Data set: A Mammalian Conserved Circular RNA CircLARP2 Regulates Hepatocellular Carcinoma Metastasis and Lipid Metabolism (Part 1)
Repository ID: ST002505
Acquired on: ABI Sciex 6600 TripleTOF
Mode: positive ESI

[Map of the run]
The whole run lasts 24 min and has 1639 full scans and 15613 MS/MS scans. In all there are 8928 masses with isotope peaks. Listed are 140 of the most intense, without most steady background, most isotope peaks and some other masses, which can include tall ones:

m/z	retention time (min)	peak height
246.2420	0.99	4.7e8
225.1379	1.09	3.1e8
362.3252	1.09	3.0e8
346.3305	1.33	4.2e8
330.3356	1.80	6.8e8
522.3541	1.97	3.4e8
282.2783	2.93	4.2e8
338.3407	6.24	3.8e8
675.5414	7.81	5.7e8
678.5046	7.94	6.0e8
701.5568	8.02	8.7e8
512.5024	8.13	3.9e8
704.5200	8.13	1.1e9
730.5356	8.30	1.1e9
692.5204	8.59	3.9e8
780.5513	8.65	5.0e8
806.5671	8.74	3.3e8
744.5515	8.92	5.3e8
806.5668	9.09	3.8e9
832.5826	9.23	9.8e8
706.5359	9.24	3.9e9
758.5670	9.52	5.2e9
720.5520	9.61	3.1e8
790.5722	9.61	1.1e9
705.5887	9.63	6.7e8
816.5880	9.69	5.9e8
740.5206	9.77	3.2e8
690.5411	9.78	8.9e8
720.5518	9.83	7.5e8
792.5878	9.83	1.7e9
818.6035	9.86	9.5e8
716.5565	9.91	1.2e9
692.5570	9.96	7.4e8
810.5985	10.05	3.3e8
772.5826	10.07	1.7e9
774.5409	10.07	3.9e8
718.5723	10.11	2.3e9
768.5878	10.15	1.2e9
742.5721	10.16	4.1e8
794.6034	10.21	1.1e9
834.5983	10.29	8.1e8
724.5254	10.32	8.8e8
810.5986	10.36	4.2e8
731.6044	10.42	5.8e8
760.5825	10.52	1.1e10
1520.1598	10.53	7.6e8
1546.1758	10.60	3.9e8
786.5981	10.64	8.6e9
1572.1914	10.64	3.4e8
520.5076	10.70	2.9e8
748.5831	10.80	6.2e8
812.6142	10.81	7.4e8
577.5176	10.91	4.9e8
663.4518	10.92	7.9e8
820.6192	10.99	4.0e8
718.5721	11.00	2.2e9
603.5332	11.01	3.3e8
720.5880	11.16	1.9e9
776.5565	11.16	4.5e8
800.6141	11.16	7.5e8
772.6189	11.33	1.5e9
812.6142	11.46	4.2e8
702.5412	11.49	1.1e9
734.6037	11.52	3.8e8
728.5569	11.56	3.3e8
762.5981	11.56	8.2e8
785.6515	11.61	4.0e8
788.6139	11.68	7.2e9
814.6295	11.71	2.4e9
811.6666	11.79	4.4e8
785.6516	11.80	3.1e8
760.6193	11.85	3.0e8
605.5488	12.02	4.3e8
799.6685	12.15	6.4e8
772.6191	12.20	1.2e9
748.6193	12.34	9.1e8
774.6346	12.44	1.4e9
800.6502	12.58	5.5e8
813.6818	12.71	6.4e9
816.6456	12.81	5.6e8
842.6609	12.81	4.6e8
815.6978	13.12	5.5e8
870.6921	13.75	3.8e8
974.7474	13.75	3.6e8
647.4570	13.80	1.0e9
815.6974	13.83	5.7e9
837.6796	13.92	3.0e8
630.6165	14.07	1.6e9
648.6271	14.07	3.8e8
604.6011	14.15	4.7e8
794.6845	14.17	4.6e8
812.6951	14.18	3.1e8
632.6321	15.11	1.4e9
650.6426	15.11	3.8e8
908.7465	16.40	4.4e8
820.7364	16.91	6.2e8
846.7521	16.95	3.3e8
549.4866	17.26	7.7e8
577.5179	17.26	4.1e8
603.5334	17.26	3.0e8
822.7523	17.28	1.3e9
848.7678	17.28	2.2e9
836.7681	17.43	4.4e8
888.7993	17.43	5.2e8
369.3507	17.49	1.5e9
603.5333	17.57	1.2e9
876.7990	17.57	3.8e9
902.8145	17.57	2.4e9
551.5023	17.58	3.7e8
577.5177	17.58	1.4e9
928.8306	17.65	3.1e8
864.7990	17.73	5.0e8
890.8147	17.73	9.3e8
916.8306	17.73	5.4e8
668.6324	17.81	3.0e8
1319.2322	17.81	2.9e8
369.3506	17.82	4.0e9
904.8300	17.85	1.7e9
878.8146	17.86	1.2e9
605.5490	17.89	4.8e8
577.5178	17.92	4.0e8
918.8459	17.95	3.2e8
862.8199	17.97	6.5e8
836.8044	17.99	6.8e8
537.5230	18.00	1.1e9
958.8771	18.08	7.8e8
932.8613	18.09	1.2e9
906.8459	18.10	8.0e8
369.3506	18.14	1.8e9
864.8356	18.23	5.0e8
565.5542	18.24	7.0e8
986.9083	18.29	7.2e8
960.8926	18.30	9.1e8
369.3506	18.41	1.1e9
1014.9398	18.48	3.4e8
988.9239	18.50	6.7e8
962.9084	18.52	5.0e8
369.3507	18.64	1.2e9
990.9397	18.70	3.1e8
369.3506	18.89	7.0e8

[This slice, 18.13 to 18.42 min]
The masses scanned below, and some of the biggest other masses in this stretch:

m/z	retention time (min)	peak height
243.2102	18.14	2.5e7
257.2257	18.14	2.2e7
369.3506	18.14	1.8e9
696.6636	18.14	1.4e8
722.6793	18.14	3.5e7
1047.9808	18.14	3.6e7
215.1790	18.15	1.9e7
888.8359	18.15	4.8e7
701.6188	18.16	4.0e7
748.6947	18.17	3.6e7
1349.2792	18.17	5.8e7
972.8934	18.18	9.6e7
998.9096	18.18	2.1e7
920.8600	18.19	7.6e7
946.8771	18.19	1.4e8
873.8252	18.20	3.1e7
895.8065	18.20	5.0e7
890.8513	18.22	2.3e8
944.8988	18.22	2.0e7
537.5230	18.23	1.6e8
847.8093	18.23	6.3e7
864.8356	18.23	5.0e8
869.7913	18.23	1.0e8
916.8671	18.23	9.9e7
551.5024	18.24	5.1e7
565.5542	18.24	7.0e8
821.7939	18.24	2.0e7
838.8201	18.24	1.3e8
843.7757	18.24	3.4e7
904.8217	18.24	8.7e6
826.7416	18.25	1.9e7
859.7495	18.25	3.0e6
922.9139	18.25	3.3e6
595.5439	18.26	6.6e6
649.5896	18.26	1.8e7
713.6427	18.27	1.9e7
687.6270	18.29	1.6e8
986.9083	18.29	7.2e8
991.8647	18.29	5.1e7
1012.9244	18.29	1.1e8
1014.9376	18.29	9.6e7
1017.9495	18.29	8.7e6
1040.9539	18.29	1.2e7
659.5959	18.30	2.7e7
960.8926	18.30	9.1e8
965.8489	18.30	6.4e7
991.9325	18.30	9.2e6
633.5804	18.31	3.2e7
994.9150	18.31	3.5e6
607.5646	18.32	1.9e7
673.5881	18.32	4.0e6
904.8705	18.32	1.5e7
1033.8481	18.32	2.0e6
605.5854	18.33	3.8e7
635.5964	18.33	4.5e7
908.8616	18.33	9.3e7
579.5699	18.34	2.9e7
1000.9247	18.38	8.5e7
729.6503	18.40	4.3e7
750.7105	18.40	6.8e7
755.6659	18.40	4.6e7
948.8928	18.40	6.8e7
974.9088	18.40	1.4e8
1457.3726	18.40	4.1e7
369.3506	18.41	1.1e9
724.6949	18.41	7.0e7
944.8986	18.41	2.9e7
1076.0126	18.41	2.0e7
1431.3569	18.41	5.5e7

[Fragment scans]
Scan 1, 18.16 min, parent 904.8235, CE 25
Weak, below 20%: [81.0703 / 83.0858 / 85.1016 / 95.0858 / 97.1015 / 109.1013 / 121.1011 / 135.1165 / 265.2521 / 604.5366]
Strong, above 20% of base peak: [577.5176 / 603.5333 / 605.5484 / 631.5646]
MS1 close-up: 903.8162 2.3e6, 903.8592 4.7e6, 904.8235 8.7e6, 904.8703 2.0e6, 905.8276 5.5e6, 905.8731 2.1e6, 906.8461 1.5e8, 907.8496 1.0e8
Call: Ion formula probably C57H108NO6+. What was isolated is the M+2 isotope of that ion. Estimated probability 0.62.

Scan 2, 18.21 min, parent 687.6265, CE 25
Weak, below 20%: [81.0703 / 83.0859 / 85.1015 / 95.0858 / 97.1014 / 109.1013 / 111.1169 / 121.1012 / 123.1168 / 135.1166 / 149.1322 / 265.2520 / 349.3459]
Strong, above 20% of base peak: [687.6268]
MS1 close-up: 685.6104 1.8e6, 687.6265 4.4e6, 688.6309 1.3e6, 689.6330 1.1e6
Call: Ion formula probably C45H83O4+.
Peak formulas, by exact mass: 687.6268: precursor; 349.3459: C24H45O+; 265.2520: C18H33O+; 149.1322: C11H17+; 135.1166: C10H15+; 123.1168: C9H15+; 121.1012: C9H13+; 111.1169: C8H15+; 109.1013: C8H13+; 97.1014: C7H13+; 95.0858: C7H11+; 85.1015: C6H13+; 83.0859: C6H11+; 81.0703: C6H9+

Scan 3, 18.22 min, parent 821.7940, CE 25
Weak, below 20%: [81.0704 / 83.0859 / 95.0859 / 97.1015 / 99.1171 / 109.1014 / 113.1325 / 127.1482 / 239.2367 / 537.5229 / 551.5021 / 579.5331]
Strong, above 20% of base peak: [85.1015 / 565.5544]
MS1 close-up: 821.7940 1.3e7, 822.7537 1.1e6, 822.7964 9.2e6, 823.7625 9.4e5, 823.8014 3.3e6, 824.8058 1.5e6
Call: Ion formula probably C53H105O5+.
Peak formulas, by exact mass: 565.5544: C37H73O3+; 551.5021: C35H67O4+; 537.5229: C35H69O3+; 239.2367: C16H31O+; 113.1325: C8H17+; 99.1171: C7H15+; 95.0859: C7H11+; 85.1015: C6H13+

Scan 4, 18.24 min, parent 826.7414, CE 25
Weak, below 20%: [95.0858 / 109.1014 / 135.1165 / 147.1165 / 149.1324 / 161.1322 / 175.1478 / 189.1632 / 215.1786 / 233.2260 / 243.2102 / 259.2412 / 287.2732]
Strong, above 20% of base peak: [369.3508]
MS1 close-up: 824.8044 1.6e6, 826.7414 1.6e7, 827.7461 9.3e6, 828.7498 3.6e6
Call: Ion C57H96NO2+, likely [M+NH4]+ of C57H92O2; structure open. Estimated probability 0.75. Likely class: Steroids and steroid derivatives.
Possible structures for C57H92O2 [M+NH4]+ (probability): C=C(C)C1CCC2(C(=O)OC3CCC4(C)C(=CCC5C4CCC4(C)C(C(C)CCCC(C)C)CCC54)C3)CCC3(C)C(CCC4C5(C)CCCC(C)(C)C5CCC43C)C12 13%; none of these 87%
Peak formulas, by exact mass: 369.3508: C27H45+; 287.2732: C21H35+; 259.2412: C19H31+; 243.2102: C18H27+; 233.2260: C17H29+; 215.1786: C16H23+; 189.1632: C14H21+; 175.1478: C13H19+; 161.1322: C12H17+; 149.1324: C11H17+; 147.1165: C11H15+; 135.1165: C10H15+; 109.1014: C8H13+; 95.0858: C7H11+

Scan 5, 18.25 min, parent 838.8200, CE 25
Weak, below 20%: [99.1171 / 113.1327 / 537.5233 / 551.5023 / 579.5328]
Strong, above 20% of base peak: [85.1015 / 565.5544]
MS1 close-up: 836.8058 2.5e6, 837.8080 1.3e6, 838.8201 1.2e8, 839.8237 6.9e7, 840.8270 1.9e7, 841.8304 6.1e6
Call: Elutes with scan 3, and together they fit one molecule, C53H104O5, as [M+H]+ there and [M+NH4]+ here. The ion is then C53H108NO5+.
Peak formulas, by exact mass: 565.5544: C37H73O3+; 537.5233: C35H69O3+; 99.1171: C7H15+; 85.1015: C6H13+

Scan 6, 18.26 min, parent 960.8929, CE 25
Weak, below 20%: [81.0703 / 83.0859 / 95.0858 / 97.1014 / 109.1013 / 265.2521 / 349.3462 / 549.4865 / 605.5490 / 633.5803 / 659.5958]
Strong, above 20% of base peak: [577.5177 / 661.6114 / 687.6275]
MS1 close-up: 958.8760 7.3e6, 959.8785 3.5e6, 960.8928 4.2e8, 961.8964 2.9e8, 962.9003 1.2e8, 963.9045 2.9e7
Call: Level 3: TG 58:2 | C61H114O6 | [M+NH4]+.
Peak formulas, by exact mass: 687.6275: C45H83O4+; 661.6114: C43H81O4+; 659.5958: C43H79O4+; 633.5803: C41H77O4+; 605.5490: C39H73O4+; 577.5177: C37H69O4+; 549.4865: C35H65O4+; 349.3462: C24H45O+; 265.2521: C18H33O+; 109.1013: C8H13+; 97.1014: C7H13+; 95.0858: C7H11+; 83.0859: C6H11+; 81.0703: C6H9+

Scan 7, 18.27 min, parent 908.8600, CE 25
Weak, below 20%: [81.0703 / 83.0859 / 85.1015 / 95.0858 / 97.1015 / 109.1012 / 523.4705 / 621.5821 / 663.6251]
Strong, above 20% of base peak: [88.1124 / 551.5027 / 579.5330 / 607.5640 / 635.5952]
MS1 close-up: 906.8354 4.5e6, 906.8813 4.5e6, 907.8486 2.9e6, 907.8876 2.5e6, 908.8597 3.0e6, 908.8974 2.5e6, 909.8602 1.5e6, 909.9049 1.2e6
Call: Composition C57H114NO6+; not identified further.

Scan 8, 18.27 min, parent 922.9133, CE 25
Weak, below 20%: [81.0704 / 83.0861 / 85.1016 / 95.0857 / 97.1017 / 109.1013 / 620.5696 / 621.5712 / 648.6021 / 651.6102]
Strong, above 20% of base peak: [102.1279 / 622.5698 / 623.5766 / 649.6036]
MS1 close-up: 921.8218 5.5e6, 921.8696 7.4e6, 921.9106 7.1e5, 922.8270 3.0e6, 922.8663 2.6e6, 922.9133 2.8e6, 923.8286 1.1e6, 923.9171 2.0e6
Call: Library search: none. Formula: undetermined. Small ions: 109.1013 C8H13+, 102.1279 C6H16N+, 97.1017 C7H13+, 95.0857 C7H11+, 85.1016 C6H13+, 81.0704 C6H9+. The spectrum may be mixed.

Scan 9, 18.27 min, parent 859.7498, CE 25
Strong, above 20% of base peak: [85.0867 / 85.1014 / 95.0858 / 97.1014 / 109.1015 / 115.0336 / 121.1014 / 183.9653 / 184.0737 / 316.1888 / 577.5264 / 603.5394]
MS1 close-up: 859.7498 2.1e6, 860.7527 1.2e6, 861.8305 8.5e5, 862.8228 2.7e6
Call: Comes out with scan 5, and the two masses fit one molecule, C53H104O5, as [M+NH4]+ there and [M+K]+ here. From this scan alone: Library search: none. Formula: undetermined. Small ions: 121.1014 C9H13+, 109.1015 C8H13+, 97.1014 C7H13+, 95.0858 C7H11+, 85.1014 C6H13+.

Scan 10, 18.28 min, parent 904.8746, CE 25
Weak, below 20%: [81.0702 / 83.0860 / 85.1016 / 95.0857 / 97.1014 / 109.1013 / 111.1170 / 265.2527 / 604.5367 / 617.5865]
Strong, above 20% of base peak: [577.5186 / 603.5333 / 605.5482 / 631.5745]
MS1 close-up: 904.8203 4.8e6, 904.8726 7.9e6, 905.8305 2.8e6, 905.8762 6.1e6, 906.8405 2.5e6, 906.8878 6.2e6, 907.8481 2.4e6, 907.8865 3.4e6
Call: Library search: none. Formula: undetermined. Small ions: 111.1170 C8H15+, 109.1013 C8H13+, 97.1014 C7H13+, 95.0857 C7H11+, 85.1016 C6H13+, 83.0860 C6H11+, 81.0702 C6H9+.

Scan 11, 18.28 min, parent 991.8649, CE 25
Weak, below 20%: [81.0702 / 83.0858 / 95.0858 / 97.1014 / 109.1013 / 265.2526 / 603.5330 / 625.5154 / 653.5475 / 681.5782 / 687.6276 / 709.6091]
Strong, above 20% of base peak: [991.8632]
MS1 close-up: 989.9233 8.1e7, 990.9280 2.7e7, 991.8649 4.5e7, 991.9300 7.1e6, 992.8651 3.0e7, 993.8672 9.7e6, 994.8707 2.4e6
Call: Ion formula probably C63H116NaO6+.
Peak formulas, by exact mass: 991.8632: precursor; 709.6091: C45H82NaO4+; 681.5782: C43H78NaO4+; 653.5475: C41H74NaO4+; 625.5154: C39H70NaO4+; 603.5330: C37H72NaO4+; 265.2526: C18H33O+; 109.1013: C8H13+; 97.1014: C7H13+; 95.0858: C7H11+; 83.0858: C6H11+; 81.0702: C6H9+

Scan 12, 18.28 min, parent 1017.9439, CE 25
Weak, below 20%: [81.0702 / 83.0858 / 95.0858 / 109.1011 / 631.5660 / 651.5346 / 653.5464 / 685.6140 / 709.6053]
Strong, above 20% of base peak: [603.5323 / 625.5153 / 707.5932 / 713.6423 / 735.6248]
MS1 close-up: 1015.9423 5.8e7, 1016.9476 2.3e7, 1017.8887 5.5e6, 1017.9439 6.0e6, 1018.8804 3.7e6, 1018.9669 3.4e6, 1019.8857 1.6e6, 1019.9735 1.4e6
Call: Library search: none. Formula: undetermined. Small ions: 109.1011 C8H13+, 95.0858 C7H11+, 83.0858 C6H11+, 81.0702 C6H9+.

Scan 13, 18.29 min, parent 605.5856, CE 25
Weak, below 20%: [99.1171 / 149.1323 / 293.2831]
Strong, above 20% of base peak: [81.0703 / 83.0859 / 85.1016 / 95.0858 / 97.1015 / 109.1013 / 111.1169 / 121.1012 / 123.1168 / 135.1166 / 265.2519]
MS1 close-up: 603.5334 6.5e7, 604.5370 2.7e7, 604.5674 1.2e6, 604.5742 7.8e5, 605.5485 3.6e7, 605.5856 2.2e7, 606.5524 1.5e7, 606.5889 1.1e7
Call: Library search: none. Tentative formulas, best first: C40H77O3+ 0.91. If right, neutral C40H76O3, [M+H]+. If C40H77O3+: assigned product ions: 293.2831 C20H37O+, 265.2519 C18H33O+, 149.1323 C11H17+, 135.1166 C10H15+, 123.1168 C9H15+, 121.1012 C9H13+, 111.1169 C8H15+, 109.1013 C8H13+, 99.1171 C7H15+, 97.1015 C7H13+, 95.0858 C7H11+, 85.1016 C6H13+, 83.0859 C6H11+, 81.0703 C6H9+. The spectrum may be mixed.

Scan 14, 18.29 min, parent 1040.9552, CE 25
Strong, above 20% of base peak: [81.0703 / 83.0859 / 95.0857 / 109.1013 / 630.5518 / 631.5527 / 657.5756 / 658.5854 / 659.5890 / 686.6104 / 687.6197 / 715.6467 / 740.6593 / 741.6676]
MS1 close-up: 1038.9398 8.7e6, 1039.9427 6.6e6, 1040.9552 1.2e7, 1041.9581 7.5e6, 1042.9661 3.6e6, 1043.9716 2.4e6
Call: Ion formula probably C67H126NO6+.

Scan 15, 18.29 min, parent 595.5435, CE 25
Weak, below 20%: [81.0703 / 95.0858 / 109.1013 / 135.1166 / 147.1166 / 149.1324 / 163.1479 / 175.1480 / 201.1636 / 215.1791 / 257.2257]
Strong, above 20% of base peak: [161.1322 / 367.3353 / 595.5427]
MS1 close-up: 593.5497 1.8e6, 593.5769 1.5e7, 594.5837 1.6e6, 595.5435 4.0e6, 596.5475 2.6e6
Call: Formula only (level 4): ion C41H71O2+; adduct uncertain.
Peak formulas, by exact mass: 595.5427: precursor; 367.3353: C27H43+; 257.2257: C19H29+; 215.1791: C16H23+; 201.1636: C15H21+; 175.1480: C13H19+; 163.1479: C12H19+; 161.1322: C12H17+; 149.1324: C11H17+; 147.1166: C11H15+; 135.1166: C10H15+; 109.1013: C8H13+; 95.0858: C7H11+; 81.0703: C6H9+

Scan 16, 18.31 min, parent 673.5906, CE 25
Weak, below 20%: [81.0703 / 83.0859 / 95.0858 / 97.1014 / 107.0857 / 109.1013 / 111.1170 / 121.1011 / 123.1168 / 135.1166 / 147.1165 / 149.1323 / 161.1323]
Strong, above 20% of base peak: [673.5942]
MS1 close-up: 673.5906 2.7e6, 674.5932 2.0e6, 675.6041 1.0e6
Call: Level 4: C47H76O2 | [M+H]+.
Peak formulas, by exact mass: 673.5942: precursor; 161.1323: C12H17+; 149.1323: C11H17+; 147.1165: C11H15+; 135.1166: C10H15+; 123.1168: C9H15+; 121.1011: C9H13+; 111.1170: C8H15+; 109.1013: C8H13+; 107.0857: C8H11+; 97.1014: C7H13+; 95.0858: C7H11+; 83.0859: C6H11+; 81.0703: C6H9+

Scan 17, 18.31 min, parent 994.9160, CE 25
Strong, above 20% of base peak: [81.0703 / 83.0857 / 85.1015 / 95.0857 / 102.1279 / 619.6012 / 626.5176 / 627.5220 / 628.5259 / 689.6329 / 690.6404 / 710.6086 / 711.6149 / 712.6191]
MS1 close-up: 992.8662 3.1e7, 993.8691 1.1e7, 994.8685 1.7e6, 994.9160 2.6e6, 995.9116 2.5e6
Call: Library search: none. Formula: undetermined. Small ions: 102.1279 C6H16N+, 95.0857 C7H11+, 85.1015 C6H13+, 83.0857 C6H11+, 81.0703 C6H9+.

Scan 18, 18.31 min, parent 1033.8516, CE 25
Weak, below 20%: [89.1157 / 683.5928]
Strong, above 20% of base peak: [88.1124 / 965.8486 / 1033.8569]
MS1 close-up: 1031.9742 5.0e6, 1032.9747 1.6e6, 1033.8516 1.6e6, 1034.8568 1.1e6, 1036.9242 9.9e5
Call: Composition C65H118KO6+; not identified further. Another ion of the same compound would help confirm this.

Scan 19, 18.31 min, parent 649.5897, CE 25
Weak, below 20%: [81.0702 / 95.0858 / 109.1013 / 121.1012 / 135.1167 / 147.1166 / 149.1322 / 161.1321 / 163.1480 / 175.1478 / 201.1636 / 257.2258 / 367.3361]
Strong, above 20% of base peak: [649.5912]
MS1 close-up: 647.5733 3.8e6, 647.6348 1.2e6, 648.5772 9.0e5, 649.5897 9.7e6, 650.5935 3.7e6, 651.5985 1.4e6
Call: Ion formula probably C45H77O2+. Estimated probability 0.89.
Peak formulas, by exact mass: 649.5912: precursor; 367.3361: C27H43+; 257.2258: C19H29+; 201.1636: C15H21+; 175.1478: C13H19+; 163.1480: C12H19+; 161.1321: C12H17+; 149.1322: C11H17+; 147.1166: C11H15+; 135.1167: C10H15+; 121.1012: C9H13+; 109.1013: C8H13+; 95.0858: C7H11+; 81.0702: C6H9+

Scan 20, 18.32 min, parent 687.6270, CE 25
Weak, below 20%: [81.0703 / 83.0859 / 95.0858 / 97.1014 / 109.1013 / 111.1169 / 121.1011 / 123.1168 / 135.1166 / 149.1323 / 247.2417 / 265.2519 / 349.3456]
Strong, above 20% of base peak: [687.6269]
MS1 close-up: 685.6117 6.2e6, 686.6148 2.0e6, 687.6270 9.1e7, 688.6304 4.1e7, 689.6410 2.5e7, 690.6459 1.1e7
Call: Appears at about the same time as scan 6, whose fragments include this mass, so it may be a piece formed before the scan. Going by this scan only: Composition C45H83O4+; not identified further. Estimated probability 0.99. Likely class: Glycerolipids.
Peak formulas, by exact mass: 687.6269: precursor; 349.3456: C24H45O+; 265.2519: C18H33O+; 247.2417: C18H31+; 149.1323: C11H17+; 135.1166: C10H15+; 123.1168: C9H15+; 121.1011: C9H13+; 111.1169: C8H15+; 109.1013: C8H13+; 97.1014: C7H13+; 95.0858: C7H11+; 83.0859: C6H11+; 81.0703: C6H9+

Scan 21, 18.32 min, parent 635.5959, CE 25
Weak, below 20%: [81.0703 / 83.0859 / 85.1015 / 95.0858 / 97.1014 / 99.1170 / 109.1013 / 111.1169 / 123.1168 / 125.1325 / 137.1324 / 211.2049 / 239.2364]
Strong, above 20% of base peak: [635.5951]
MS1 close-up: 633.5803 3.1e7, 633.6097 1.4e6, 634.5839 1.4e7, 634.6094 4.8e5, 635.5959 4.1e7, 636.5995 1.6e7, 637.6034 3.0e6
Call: Composition C41H79O4+; not identified further. Estimated probability 0.96.
Peak formulas, by exact mass: 635.5951: precursor; 239.2364: C16H31O+; 211.2049: C14H27O+; 137.1324: C10H17+; 125.1325: C9H17+; 123.1168: C9H15+; 111.1169: C8H15+; 109.1013: C8H13+; 99.1170: C7H15+; 97.1014: C7H13+; 95.0858: C7H11+; 85.1015: C6H13+; 83.0859: C6H11+; 81.0703: C6H9+

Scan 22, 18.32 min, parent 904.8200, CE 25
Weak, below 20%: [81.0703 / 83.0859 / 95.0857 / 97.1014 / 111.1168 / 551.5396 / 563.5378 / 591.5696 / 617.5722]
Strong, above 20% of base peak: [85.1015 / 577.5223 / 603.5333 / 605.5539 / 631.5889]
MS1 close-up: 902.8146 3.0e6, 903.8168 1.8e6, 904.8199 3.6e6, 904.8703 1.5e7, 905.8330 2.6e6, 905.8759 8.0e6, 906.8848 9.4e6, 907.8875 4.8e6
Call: Ion formula probably C57H108NO6+. What was isolated is the M+2 isotope of that ion. Estimated probability 0.74. The spectrum may be mixed.

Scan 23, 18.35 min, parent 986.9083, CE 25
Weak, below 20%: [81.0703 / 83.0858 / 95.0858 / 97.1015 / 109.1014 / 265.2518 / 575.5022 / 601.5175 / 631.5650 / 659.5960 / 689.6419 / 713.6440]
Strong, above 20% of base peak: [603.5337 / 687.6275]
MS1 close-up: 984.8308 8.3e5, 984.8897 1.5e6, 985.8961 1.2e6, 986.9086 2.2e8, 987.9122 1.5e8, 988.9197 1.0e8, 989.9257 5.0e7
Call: Level 3: TG 60:3 | C63H116O6 | [M+NH4]+.
Peak formulas, by exact mass: 713.6440: C47H85O4+; 687.6275: C45H83O4+; 659.5960: C43H79O4+; 631.5650: C41H75O4+; 603.5337: C39H71O4+; 601.5175: C39H69O4+; 575.5022: C37H67O4+; 265.2518: C18H33O+; 109.1014: C8H13+; 97.1015: C7H13+; 95.0858: C7H11+; 83.0858: C6H11+; 81.0703: C6H9+

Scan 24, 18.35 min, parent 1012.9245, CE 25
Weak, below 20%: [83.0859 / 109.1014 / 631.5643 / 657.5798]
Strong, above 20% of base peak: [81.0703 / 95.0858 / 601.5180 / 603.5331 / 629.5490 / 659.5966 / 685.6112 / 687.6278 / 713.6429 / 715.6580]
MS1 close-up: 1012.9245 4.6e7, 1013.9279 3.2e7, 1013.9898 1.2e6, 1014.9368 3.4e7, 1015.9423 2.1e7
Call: [M+NH4]+ of TG 62:4, C65H118O6 (rule-based lipid annotation).
Peak formulas, by exact mass: 715.6580: C47H87O4+; 713.6429: C47H85O4+; 687.6278: C45H83O4+; 685.6112: C45H81O4+; 659.5966: C43H79O4+; 631.5643: C41H75O4+; 629.5490: C41H73O4+; 603.5331: C39H71O4+; 601.5180: C39H69O4+; 109.1014: C8H13+; 95.0858: C7H11+; 83.0859: C6H11+; 81.0703: C6H9+

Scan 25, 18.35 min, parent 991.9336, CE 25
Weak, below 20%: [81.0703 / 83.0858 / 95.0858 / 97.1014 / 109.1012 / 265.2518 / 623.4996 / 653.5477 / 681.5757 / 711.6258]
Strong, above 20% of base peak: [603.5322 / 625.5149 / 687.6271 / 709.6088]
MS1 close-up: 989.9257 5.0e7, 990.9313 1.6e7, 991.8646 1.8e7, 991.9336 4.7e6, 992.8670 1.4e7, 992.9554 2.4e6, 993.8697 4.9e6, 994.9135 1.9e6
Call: Composition C62H123N2O6+; not identified further. Another ion of the same compound would help confirm this. Estimated probability 0.94.
Peak formulas, by exact mass: 711.6258: C42H83N2O6+; 709.6088: C42H81N2O6+; 687.6271: C40H83N2O6+; 653.5477: C38H73N2O6+; 625.5149: C36H69N2O6+; 603.5322: C34H71N2O6+; 265.2518: C18H33O+; 109.1012: C8H13+; 97.1014: C7H13+; 95.0858: C7H11+; 83.0858: C6H11+; 81.0703: C6H9+

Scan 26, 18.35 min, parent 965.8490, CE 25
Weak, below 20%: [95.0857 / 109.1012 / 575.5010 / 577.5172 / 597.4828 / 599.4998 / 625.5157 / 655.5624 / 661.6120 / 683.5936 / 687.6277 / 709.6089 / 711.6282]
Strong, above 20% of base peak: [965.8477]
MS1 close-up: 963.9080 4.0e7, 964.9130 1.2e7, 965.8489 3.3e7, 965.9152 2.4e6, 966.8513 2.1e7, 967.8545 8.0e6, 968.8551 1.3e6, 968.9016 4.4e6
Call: Comes out with scan 6, and together they fit one molecule, C61H114O6, as [M+NH4]+ there and [M+Na]+ here. The ion is then C61H114NaO6+.
Peak formulas, by exact mass: 965.8477: precursor; 709.6089: C45H82NaO4+; 683.5936: C43H80NaO4+; 655.5624: C41H76NaO4+; 625.5157: C39H70NaO4+; 599.4998: C37H68NaO4+; 577.5172: C35H70NaO4+; 575.5010: C35H68NaO4+; 109.1012: C8H13+; 95.0857: C7H11+

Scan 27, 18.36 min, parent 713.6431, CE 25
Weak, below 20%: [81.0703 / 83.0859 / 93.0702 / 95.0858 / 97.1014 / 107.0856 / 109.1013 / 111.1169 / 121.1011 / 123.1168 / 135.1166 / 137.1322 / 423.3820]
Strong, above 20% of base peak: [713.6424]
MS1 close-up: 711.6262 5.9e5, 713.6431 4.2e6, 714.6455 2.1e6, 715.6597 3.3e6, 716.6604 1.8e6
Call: Appears at about the same time as scan 24, whose fragments include this mass, so it may be a piece formed before the scan. Without that clue: Ion formula probably C47H85O4+. Estimated probability 0.68.
Peak formulas, by exact mass: 713.6424: precursor; 137.1322: C10H17+; 135.1166: C10H15+; 123.1168: C9H15+; 121.1011: C9H13+; 111.1169: C8H15+; 109.1013: C8H13+; 107.0856: C8H11+; 97.1014: C7H13+; 95.0858: C7H11+; 93.0702: C7H9+; 83.0859: C6H11+; 81.0703: C6H9+

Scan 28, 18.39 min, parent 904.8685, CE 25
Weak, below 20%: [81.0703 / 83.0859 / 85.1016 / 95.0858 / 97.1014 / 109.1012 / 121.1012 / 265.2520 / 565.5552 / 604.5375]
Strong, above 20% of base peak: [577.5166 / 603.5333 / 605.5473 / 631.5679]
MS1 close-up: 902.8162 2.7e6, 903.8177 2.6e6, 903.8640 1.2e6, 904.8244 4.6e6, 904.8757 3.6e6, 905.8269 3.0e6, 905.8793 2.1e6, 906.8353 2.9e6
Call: Ion formula probably C58H114NO5+. Another ion of the same compound would help confirm this. The spectrum may be mixed.

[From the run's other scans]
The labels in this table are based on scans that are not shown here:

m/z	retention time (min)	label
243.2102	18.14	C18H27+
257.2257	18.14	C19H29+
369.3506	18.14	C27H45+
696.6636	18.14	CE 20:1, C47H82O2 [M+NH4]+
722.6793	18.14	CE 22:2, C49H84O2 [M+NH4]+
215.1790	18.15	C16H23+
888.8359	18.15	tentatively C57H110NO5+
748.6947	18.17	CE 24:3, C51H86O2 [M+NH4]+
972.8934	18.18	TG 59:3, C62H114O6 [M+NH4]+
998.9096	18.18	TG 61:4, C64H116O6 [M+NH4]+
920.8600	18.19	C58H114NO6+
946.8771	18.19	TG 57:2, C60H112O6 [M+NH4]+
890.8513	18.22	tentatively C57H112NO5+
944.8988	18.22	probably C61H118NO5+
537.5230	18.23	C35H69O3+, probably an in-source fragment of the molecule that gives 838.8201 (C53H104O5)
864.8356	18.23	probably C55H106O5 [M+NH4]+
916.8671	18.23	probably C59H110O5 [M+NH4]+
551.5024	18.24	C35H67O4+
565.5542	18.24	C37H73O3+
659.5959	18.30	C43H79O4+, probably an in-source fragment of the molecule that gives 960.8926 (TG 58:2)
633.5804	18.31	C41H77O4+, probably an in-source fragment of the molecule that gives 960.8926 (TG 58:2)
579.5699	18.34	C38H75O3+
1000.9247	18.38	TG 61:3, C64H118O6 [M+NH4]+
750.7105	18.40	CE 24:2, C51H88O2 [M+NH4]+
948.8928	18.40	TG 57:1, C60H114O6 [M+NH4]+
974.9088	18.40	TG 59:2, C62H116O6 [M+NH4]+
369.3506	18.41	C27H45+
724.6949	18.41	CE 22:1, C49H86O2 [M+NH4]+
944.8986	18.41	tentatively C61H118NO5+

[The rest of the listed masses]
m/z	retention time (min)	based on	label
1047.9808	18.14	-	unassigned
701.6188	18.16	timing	probably [M+Na]+ of the molecule that gives 696.6636 (CE 20:1)
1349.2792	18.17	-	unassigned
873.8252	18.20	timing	probably [M+H]+ of the molecule that gives 890.8513 (tentatively C57H108O5)
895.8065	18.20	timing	probably [M+Na]+ of the molecule that gives 890.8513 (tentatively C57H108O5)
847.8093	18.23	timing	probably [M+H]+ of the molecule that gives 864.8356 (C55H106O5)
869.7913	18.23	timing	probably [M+Na]+ of the molecule that gives 864.8356 (C55H106O5)
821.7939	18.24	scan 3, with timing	probably [M+H]+ of the molecule that gives 838.8201 (C53H104O5)
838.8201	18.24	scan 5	probably C53H104O5 [M+NH4]+
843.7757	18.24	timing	probably [M+Na]+ of the molecule that gives 838.8201 (C53H104O5)
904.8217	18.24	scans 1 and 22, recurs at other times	perhaps an isotope peak of C57H108NO6+ (perhaps background, or a peak's tail)
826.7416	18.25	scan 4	probably C57H92O2 [M+NH4]+
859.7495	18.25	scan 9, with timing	probably [M+K]+ of the molecule that gives 838.8201 (C53H104O5)
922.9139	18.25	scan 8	unassigned
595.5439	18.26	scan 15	C41H71O2+
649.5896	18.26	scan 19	tentatively C45H77O2+
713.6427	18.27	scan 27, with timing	C47H85O4+, probably an in-source fragment of the molecule that gives 1012.9244 (TG 62:4)
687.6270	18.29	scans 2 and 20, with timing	C45H83O4+, probably an in-source fragment of the molecule that gives 960.8926 (TG 58:2)
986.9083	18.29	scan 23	TG 60:3, C63H116O6 [M+NH4]+
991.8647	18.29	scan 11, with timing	probably [M+Na]+ of the molecule that gives 986.9083 (TG 60:3)
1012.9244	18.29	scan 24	TG 62:4, C65H118O6 [M+NH4]+
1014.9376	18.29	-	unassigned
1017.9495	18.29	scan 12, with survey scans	probably an isotope peak of 1014.9376
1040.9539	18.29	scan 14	tentatively C67H126NO6+
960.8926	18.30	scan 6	TG 58:2, C61H114O6 [M+NH4]+
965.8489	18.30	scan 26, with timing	probably [M+Na]+ of the molecule that gives 960.8926 (TG 58:2)
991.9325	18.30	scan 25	probably C62H123N2O6+
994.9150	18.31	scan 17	unassigned
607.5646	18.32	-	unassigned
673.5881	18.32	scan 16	probably C47H76O2 [M+H]+
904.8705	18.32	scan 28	tentatively C58H114NO5+ (the spectrum may be mixed)
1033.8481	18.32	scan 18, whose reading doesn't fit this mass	unassigned
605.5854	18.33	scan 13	unassigned
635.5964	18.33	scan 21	C41H79O4+
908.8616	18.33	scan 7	probably C57H114NO6+
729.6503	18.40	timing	probably [M+Na]+ of the molecule that gives 724.6949 (CE 22:1)
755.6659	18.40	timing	probably [M+Na]+ of the molecule that gives 750.7105 (CE 24:2)
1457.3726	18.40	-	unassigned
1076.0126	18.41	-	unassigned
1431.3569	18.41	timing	probably [2M+NH4]+ of the molecule that gives 724.6949 (CE 22:1)

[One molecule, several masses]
- At 18.14 min, 2 masses probably come from one molecule, CE 20:1 (C47H82O2): 696.6636 [M+NH4]+ and 701.6188 [M+Na]+.
- At 18.22 min, 3 masses probably come from one molecule, C57H108O5: 890.8513 [M+NH4]+, 873.8252 [M+H]+ and 895.8065 [M+Na]+.
- At 18.23 min, 3 masses probably come from one molecule, C55H106O5: 864.8356 [M+NH4]+, 847.8093 [M+H]+ and 869.7913 [M+Na]+.
- At 18.24 min, 5 masses probably come from one molecule, C53H104O5: 838.8201 [M+NH4]+, 821.7939 [M+H]+, 843.7757 [M+Na]+, 859.7495 [M+K]+ and 537.5230 fragment.
- At 18.29 min, 2 masses probably come from one molecule, TG 60:3 (C63H116O6): 986.9083 [M+NH4]+ and 991.8647 [M+Na]+.
- At 18.29 min, 2 masses probably come from one molecule, TG 62:4 (C65H118O6): 1012.9244 [M+NH4]+ and 713.6427 fragment.
- At 18.30 min, 5 masses probably come from one molecule, TG 58:2 (C61H114O6): 960.8926 [M+NH4]+, 965.8489 [M+Na]+, 633.5804 fragment, 659.5959 fragment and 687.6270 fragment.
- At 18.40 min, 2 masses probably come from one molecule, CE 24:2 (C51H88O2): 750.7105 [M+NH4]+ and 755.6659 [M+Na]+.
- At 18.41 min, 3 masses probably come from one molecule, CE 22:1 (C49H86O2): 724.6949 [M+NH4]+, 729.6503 [M+Na]+ and 1431.3569 [2M+NH4]+.